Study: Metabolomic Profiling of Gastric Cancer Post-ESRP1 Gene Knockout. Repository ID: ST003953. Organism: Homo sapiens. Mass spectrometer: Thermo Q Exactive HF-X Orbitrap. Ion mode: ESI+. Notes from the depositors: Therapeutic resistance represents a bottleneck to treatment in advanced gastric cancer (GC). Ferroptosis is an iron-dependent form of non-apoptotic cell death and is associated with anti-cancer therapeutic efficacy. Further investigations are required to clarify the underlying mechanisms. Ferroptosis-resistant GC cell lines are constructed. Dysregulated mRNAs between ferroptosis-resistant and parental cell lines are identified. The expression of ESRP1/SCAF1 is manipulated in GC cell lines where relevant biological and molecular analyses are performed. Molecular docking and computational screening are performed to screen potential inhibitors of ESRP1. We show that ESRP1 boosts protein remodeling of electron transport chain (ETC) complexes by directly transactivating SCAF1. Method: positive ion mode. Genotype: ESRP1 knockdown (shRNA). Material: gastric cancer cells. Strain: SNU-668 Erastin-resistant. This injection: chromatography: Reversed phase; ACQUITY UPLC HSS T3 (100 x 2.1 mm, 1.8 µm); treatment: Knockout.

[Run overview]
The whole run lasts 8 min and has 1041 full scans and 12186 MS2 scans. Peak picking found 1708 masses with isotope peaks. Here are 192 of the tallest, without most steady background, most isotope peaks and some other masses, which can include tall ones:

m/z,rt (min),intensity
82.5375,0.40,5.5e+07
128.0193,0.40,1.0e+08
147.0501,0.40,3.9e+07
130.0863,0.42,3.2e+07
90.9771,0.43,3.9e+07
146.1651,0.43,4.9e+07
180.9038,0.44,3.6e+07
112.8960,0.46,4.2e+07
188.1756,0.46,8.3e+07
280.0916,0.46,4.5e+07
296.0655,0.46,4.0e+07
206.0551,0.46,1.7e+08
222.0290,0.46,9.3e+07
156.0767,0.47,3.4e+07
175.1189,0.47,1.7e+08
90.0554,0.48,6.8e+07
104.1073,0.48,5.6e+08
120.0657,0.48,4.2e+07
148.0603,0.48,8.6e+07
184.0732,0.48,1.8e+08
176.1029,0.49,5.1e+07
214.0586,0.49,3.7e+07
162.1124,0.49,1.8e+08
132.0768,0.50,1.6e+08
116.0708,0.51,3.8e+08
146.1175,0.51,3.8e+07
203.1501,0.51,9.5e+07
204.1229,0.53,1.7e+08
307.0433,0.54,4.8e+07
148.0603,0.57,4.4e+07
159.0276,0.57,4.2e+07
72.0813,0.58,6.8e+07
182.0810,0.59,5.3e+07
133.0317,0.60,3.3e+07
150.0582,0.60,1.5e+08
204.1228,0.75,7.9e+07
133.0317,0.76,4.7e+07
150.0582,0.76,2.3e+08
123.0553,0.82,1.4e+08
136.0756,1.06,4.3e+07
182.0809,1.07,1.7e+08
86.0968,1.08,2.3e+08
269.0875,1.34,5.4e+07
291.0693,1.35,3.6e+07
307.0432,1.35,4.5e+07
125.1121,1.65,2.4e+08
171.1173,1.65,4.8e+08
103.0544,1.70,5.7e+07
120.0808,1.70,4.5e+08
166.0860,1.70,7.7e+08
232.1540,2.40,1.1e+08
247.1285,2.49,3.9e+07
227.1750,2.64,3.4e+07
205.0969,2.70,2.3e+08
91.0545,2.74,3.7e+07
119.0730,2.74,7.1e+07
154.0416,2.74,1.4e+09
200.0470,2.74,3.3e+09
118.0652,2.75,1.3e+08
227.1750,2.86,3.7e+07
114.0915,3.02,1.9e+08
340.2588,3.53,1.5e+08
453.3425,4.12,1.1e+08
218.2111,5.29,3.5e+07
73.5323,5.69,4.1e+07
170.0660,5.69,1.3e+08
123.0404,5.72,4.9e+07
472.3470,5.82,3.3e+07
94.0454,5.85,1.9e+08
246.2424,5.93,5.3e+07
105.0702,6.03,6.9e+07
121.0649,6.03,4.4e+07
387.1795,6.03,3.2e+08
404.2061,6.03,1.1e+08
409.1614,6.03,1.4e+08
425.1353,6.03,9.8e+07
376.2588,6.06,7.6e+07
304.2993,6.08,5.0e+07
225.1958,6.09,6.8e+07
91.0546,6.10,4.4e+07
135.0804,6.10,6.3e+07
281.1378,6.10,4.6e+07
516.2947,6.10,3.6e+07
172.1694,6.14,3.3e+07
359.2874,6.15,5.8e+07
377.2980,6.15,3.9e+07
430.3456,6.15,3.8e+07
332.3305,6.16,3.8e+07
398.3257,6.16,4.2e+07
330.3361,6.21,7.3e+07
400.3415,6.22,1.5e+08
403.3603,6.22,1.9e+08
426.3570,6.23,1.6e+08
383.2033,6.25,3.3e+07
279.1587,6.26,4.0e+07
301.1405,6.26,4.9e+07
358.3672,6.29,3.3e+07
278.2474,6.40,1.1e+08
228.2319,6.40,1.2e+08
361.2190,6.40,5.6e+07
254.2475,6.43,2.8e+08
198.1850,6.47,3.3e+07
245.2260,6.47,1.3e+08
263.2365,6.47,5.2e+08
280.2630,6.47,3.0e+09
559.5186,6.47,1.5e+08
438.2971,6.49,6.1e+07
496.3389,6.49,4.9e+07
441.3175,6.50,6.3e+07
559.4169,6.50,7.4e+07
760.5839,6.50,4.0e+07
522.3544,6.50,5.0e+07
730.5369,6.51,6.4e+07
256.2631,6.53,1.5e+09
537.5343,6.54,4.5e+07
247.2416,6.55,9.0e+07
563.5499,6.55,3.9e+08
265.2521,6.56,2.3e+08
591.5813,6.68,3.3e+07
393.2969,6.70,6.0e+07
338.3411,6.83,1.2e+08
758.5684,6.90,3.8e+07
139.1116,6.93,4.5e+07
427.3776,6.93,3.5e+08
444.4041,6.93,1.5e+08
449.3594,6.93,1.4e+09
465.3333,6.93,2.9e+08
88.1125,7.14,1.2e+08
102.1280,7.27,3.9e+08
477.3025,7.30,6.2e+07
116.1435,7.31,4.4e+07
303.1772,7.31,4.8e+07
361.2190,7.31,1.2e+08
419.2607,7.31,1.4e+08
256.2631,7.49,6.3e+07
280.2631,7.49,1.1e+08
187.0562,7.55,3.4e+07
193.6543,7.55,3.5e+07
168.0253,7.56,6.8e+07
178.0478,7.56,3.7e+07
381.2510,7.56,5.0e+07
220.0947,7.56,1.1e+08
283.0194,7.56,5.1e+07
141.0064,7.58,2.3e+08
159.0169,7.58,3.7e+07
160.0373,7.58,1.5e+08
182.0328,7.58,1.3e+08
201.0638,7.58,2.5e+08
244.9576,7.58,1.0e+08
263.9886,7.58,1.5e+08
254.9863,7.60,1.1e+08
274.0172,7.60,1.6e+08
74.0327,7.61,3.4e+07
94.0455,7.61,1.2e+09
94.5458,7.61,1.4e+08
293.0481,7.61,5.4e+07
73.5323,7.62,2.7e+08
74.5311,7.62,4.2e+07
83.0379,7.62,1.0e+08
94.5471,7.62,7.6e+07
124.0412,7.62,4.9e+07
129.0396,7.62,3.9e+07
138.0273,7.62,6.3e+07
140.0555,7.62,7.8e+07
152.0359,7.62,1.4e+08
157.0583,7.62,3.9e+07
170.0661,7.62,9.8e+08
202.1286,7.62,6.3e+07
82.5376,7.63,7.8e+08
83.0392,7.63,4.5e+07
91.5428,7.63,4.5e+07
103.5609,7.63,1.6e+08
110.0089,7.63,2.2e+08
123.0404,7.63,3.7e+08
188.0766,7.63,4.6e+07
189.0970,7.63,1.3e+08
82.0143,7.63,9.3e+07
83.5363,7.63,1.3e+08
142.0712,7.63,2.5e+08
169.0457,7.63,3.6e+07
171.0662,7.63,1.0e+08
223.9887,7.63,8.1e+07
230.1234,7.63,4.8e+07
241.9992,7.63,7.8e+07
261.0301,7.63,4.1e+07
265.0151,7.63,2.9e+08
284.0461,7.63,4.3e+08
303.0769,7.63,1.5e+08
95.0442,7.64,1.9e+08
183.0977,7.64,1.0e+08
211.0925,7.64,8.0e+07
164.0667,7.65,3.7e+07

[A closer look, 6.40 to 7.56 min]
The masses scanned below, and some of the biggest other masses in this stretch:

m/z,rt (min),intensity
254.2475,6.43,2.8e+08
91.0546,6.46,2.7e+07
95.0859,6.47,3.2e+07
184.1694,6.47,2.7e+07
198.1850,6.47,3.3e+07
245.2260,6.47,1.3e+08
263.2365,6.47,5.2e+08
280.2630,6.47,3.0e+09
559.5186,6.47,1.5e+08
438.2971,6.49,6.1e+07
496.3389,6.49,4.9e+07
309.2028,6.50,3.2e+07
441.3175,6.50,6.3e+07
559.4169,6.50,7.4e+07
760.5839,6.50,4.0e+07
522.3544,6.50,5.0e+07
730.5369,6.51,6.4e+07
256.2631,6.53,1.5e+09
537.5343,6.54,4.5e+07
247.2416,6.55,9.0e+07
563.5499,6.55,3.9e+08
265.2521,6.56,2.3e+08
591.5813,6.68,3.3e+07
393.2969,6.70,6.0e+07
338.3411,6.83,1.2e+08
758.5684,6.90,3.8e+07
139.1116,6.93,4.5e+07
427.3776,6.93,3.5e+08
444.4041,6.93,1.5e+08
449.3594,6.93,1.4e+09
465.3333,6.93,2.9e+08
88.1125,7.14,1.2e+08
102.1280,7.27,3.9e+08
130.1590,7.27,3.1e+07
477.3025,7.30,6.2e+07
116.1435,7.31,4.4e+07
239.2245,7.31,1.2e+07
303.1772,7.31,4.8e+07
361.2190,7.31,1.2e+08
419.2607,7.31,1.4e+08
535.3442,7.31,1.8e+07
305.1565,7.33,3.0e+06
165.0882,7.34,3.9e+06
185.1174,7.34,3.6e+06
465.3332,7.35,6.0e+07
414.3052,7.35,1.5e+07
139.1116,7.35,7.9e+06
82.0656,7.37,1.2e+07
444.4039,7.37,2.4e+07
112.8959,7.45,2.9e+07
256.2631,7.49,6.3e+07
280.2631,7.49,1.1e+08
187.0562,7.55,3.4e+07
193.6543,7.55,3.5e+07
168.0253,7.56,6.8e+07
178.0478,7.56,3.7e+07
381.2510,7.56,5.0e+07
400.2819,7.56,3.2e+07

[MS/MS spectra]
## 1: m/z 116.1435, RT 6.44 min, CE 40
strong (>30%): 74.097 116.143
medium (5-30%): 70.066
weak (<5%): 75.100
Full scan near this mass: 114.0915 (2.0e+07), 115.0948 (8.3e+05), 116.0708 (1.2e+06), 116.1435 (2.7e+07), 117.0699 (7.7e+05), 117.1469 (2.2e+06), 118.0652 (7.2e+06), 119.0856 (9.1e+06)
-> Likely formula C7H17N ([M+H]+, ion C7H18N+). Class: Organonitrogen compounds.
Structure candidates for C7H17N [M+H]+, most likely first: Butylisopropylamine, CCCCNC(C)C 0.17; methanidyl(dipropyl)azanium, [CH2-][NH+](CCC)CCC 0.03; not listed 0.80
Annotated peaks: 116.143 C7H18N+ (precursor); 74.097 C4H12N+ (C3H6 lost)

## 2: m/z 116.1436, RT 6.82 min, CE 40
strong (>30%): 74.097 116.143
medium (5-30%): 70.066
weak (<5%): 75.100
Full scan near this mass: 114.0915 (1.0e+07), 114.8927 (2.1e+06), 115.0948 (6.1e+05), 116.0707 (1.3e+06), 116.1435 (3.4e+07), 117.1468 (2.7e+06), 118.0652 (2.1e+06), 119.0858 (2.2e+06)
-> Likely formula C7H17N ([M+H]+, ion C7H18N+). Class: Organonitrogen compounds.
Structure candidates for C7H17N [M+H]+, most likely first: Butylisopropylamine, CCCCNC(C)C 0.17; methanidyl(dipropyl)azanium, [CH2-][NH+](CCC)CCC 0.03; not listed 0.80
Annotated peaks: 116.143 C7H18N+ (precursor); 74.097 C4H12N+ (C3H6 lost)

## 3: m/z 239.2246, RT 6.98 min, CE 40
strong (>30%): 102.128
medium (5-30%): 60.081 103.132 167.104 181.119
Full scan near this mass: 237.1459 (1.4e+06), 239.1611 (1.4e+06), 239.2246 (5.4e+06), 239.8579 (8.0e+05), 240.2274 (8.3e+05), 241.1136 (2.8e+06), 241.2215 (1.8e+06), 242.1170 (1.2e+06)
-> Small ions: 102.128 C6H16N+, 60.081 C3H10N+.

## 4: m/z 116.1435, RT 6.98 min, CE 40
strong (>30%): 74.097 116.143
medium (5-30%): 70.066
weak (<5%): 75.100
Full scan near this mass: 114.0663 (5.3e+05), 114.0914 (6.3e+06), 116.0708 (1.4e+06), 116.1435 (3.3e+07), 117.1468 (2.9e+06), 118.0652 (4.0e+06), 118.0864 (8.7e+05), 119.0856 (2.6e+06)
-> Likely formula C7H17N ([M+H]+, ion C7H18N+). Class: Organonitrogen compounds.
Structure candidates for C7H17N [M+H]+, most likely first: Butylisopropylamine, CCCCNC(C)C 0.17; methanidyl(dipropyl)azanium, [CH2-][NH+](CCC)CCC 0.03; not listed 0.80
Annotated peaks: 116.143 C7H18N+ (precursor); 74.097 C4H12N+ (C3H6 lost)

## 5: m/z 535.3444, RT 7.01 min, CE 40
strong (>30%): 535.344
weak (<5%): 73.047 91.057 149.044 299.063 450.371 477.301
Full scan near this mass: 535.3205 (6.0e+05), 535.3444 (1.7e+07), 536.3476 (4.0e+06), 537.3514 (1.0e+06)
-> Likely siloxane background ion.

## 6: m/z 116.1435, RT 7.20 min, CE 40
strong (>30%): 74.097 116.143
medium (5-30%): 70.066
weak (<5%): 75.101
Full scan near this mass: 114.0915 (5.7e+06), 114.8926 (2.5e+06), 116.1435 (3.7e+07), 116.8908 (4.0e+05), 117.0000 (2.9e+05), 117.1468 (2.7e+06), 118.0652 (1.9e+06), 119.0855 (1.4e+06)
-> Likely formula C7H17N ([M+H]+, ion C7H18N+). Class: Organonitrogen compounds.
Structure candidates for C7H17N [M+H]+, most likely first: Butylisopropylamine, CCCCNC(C)C 0.17; methanidyl(dipropyl)azanium, [CH2-][NH+](CCC)CCC 0.03; not listed 0.80
Annotated peaks: 116.143 C7H18N+ (precursor); 74.097 C4H12N+ (C3H6 lost)

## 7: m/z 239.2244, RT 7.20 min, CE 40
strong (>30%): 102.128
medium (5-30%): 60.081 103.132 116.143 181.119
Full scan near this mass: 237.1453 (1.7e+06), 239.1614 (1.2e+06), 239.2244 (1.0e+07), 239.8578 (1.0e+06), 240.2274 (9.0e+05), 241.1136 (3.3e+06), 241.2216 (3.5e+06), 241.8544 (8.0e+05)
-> Small ions: 116.143 C7H18N+, 102.128 C6H16N+, 60.081 C3H10N+.

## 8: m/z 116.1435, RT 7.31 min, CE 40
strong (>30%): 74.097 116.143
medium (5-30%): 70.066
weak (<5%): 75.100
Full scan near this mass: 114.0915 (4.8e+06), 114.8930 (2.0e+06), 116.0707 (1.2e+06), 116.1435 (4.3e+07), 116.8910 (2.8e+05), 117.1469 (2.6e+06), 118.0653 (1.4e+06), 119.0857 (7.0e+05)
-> Likely formula C7H17N ([M+H]+, ion C7H18N+). Class: Organonitrogen compounds.
Structure candidates for C7H17N [M+H]+, most likely first: Butylisopropylamine, CCCCNC(C)C 0.17; methanidyl(dipropyl)azanium, [CH2-][NH+](CCC)CCC 0.03; not listed 0.80
Annotated peaks: 116.143 C7H18N+ (precursor); 74.097 C4H12N+ (C3H6 lost)

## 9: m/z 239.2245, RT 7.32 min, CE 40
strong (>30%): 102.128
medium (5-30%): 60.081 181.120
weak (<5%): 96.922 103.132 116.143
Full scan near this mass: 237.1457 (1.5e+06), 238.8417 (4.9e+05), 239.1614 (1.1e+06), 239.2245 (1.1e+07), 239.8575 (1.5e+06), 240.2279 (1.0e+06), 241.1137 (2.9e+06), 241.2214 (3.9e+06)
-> Small ions: 102.128 C6H16N+, 60.081 C3H10N+.

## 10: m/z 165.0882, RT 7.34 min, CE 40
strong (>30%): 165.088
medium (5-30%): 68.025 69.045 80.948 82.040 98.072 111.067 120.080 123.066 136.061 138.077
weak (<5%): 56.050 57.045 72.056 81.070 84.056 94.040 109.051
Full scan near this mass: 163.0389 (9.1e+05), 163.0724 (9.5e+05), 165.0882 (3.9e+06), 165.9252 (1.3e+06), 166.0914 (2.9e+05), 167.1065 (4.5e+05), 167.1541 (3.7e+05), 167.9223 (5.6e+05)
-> Tentative composition C6H9N6+. The call may need more than this one scan.
Annotated peaks: 165.088 C6H9N6+ (precursor); 138.077 C5H8N5+ (HCN lost); 136.061 C5H6N5+ (CH3N lost); 123.066 C5H7N4+ (CH2N2 lost); 111.067 C4H7N4+ (C2H2N2 lost); 109.051 C4H5N4+ (C2H4N2 lost); 98.072 C4H8N3+ (C2HN3 lost); 94.040 C4H4N3+ (C2H5N3 lost); 84.056 C3H6N3+ (C3H3N3 lost); 82.040 C3H4N3+ (C3H5N3 lost); 69.045 C3H5N2+ (C3H4N4 lost); 57.045 C2H5N2+; 56.050 C3H6N+

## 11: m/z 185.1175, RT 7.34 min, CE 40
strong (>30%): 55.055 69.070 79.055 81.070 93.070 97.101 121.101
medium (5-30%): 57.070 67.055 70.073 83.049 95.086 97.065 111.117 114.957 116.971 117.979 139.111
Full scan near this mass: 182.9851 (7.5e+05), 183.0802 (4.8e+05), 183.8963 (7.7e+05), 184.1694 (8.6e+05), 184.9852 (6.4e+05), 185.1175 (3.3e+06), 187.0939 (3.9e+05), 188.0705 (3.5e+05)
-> Likely formula C10H16O3 ([M+H]+, ion C10H17O3+).
Structure candidates, most likely first: Sebacic acid, O=C(O)CCCCCCCCC(=O)O as [M+H-H2O]+ 0.18; oxacycloundecane-2,11-dione, O=C1CCCCCCCCC(=O)O1 as [M+H]+ 0.03; not listed 0.79
Annotated peaks: 139.111 C9H15O+ (CH2O2 lost); 121.101 C9H13+ (CH2O2 + H2O lost); 111.117 C8H15+ (C2H2O3 lost); 97.101 C7H13+ (C3H4O3 lost); 97.065 C6H9O+ (C4H8O2 lost); 95.086 C7H11+ (C3H6O3 lost); 93.070 C7H9+ (C3H8O3 lost); 83.049 C5H7O+; 81.070 C6H9+; 79.055 C6H7+; 69.070 C5H9+; 67.055 C5H7+; 57.070 C4H9+; 55.055 C4H7+

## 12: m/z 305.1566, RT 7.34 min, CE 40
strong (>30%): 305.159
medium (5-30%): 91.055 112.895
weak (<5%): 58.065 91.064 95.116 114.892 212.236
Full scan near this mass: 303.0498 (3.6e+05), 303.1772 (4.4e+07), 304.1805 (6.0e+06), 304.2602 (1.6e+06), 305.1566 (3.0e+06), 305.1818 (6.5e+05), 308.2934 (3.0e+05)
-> Small ions: 91.055 C7H7+, 58.065 C3H8N+.

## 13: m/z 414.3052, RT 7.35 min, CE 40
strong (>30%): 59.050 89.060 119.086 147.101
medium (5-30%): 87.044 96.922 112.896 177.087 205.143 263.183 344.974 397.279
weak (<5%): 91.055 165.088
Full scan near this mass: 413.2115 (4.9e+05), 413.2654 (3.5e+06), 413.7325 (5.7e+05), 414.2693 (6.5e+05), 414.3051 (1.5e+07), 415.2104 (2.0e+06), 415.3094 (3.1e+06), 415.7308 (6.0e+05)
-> Likely formula C19H40O8 ([M+NH4]+, ion C19H44NO8+).
Annotated peaks: 397.279 C19H41O8+ (NH3 lost); 205.143 C10H21O4+; 147.101 C7H15O3+; 119.086 C9H11+; 91.055 C7H7+; 89.060 C4H9O2+; 87.044 C4H7O2+; 59.050 C3H7O+

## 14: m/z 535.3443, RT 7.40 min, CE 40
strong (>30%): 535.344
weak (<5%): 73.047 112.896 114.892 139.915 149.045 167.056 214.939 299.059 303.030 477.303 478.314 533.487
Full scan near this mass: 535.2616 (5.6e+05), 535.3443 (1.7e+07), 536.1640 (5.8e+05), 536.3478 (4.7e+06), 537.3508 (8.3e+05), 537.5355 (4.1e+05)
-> Likely siloxane background ion.

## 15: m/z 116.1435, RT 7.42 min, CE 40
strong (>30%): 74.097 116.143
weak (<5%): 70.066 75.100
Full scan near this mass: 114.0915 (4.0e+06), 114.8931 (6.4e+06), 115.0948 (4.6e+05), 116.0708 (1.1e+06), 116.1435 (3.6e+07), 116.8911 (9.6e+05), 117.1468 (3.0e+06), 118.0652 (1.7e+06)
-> Likely formula C7H17N ([M+H]+, ion C7H18N+). Class: Organonitrogen compounds.
Structure candidates for C7H17N [M+H]+, most likely first: Butylisopropylamine, CCCCNC(C)C 0.17; methanidyl(dipropyl)azanium, [CH2-][NH+](CCC)CCC 0.03; not listed 0.80
Annotated peaks: 116.143 C7H18N+ (precursor); 74.097 C4H12N+ (C3H6 lost)

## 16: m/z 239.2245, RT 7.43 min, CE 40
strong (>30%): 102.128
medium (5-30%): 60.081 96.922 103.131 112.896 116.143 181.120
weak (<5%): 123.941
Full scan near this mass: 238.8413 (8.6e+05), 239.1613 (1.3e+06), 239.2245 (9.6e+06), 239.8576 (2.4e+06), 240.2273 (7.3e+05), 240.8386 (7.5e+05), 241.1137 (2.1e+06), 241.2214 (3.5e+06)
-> Small ions: 116.143 C7H18N+, 102.128 C6H16N+, 60.081 C3H10N+.

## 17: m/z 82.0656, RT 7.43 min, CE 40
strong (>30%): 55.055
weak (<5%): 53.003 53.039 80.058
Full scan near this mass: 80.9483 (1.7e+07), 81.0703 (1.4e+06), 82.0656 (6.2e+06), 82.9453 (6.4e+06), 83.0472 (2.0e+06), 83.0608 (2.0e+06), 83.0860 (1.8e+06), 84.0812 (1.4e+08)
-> Tentative composition C5H8N+.
Annotated peaks: 55.055 C4H7+ (HCN lost); 53.039 C4H5+ (CH3N lost)

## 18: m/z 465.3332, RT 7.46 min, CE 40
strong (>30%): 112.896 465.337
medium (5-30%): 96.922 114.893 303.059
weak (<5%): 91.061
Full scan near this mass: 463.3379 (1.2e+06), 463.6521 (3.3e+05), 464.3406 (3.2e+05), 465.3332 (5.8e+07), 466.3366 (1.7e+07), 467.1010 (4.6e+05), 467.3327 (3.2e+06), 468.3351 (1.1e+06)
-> Ion formula C26H50KO4+; adduct and structure open. This ion alone may not settle the call.

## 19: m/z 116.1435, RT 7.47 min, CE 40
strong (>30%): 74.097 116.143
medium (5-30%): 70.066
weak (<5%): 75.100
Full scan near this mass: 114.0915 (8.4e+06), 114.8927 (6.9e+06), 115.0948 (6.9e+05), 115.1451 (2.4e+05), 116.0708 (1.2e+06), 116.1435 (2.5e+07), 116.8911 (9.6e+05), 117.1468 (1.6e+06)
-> Likely formula C7H17N ([M+H]+, ion C7H18N+). Class: Organonitrogen compounds.
Structure candidates for C7H17N [M+H]+, most likely first: Butylisopropylamine, CCCCNC(C)C 0.17; methanidyl(dipropyl)azanium, [CH2-][NH+](CCC)CCC 0.03; not listed 0.80
Annotated peaks: 116.143 C7H18N+ (precursor); 74.097 C4H12N+ (C3H6 lost)

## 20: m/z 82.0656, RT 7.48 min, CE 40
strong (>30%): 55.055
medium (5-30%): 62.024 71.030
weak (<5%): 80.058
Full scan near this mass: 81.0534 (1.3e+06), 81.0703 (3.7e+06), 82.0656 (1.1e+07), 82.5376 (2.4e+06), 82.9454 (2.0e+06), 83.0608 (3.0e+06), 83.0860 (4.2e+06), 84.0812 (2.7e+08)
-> Tentative composition C5H8N+.
Annotated peaks: 55.055 C4H7+ (HCN lost)

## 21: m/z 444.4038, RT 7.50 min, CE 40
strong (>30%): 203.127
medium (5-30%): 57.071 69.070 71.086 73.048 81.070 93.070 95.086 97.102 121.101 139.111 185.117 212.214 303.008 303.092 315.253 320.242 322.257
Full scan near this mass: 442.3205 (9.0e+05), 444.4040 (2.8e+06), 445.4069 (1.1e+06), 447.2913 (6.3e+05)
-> Tentative composition C26H54NO4+. Class: Fatty Acyls.
Structure candidates for C26H50O4 [M+NH4]+, most likely first: Dioctyl sebacate, CCCCCCCCOC(=O)CCCCCCCCC(=O)OCCCCCCCC 0.27; bis(6-methylheptyl) decanedioate, CC(C)CCCCCOC(=O)CCCCCCCCC(=O)OCCCCCC(C)C 0.07; bis (2ethylhexyl) sebacate, CCCCC(CC)COC(=O)CCCCCCCCC(=O)OCC(CC)CCCC 0.06; not listed 0.60
Annotated peaks: 315.253 C18H35O4+; 203.127 C10H19O4+; 185.117 C10H17O3+; 139.111 C9H15O+; 121.101 C9H13+; 97.102 C7H13+; 95.086 C7H11+; 93.070 C7H9+; 81.070 C6H9+; 71.086 C5H11+; 69.070 C5H9+; 57.071 C4H9+

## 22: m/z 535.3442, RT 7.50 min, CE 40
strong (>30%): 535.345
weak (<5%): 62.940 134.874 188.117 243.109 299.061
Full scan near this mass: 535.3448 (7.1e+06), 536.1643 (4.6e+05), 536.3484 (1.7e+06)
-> Likely siloxane background ion. This scan alone may not settle the call.

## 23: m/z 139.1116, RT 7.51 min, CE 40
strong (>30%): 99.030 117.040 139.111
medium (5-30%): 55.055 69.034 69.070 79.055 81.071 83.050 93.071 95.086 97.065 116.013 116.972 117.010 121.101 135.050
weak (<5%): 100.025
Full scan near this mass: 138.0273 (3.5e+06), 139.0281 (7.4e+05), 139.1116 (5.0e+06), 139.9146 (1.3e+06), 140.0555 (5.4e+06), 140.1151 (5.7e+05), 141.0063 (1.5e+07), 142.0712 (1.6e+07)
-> Ion formula C9H15O+; adduct and structure open. Much of the strong signal is not assigned to this ion.

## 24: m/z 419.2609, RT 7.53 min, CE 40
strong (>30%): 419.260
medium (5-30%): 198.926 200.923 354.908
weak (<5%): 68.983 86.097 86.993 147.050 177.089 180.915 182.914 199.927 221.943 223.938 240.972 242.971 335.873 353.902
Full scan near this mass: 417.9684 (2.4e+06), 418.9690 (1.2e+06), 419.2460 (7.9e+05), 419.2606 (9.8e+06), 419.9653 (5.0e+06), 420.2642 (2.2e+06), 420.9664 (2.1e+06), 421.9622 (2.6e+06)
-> Small ions: 86.097 C5H12N+.

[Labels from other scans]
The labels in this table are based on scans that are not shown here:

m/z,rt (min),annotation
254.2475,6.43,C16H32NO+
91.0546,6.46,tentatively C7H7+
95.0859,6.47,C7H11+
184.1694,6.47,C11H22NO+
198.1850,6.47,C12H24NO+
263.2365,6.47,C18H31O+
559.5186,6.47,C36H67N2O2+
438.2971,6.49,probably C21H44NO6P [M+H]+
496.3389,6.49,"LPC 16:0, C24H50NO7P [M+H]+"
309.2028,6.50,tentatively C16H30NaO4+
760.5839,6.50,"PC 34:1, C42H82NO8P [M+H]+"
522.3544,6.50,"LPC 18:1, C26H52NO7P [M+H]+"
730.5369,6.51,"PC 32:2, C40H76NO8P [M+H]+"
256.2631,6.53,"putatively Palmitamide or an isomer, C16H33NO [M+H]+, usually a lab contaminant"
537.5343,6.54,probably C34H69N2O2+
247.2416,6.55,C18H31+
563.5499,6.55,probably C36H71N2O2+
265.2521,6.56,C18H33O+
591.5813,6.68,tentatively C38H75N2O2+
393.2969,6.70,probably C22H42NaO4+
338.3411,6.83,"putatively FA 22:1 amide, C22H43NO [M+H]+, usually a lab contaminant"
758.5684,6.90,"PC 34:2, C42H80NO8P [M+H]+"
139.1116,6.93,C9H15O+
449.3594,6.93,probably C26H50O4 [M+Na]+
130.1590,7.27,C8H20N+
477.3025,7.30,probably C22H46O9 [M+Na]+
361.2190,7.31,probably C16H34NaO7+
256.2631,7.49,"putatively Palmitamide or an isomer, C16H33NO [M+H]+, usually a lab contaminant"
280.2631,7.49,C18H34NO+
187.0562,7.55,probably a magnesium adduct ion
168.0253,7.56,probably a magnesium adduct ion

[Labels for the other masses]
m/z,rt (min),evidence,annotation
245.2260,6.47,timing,probably [M+H-H2O]+ of the molecule that gives 263.2365 (C18H30O)
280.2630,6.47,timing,probably [M+NH4]+ of the molecule that gives 263.2365 (C18H30O)
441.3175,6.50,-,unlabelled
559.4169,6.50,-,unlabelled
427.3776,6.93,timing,probably [M+H]+ of the molecule that gives 449.3594 (C26H50O4)
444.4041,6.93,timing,probably [M+NH4]+ of the molecule that gives 449.3594 (C26H50O4)
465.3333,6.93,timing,probably [M+K]+ of the molecule that gives 449.3594 (C26H50O4)
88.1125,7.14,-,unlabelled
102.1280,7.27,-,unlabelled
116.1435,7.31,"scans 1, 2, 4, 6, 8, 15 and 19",probably C7H17N [M+H]+
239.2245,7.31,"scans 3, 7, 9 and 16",unlabelled
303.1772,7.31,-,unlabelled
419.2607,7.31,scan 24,unlabelled
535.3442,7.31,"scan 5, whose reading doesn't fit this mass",unlabelled
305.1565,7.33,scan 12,unlabelled
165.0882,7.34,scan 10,tentatively C6H9N6+
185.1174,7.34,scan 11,probably C10H16O3 [M+H]+
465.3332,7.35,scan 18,probably C26H50KO4+
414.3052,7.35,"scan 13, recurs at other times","probably C19H40O8 [M+NH4]+ (perhaps background, or a peak's tail)"
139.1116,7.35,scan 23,probably C9H15O+ (the spectrum may be mixed)
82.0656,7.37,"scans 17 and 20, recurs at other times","tentatively C5H8N+ (perhaps background, or a peak's tail)"
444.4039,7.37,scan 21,tentatively C26H54NO4+
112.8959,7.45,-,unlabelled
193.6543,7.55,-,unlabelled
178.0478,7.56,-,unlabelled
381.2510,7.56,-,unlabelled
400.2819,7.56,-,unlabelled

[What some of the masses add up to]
- At 6.47 min, 3 masses probably come from one molecule, C18H30O: 263.2365 [M+H]+, 280.2630 [M+NH4]+ and 245.2260 [M+H-H2O]+.
- At 6.93 min, 4 masses probably come from one molecule, C26H50O4: 449.3594 [M+Na]+, 427.3776 [M+H]+, 444.4041 [M+NH4]+ and 465.3333 [M+K]+.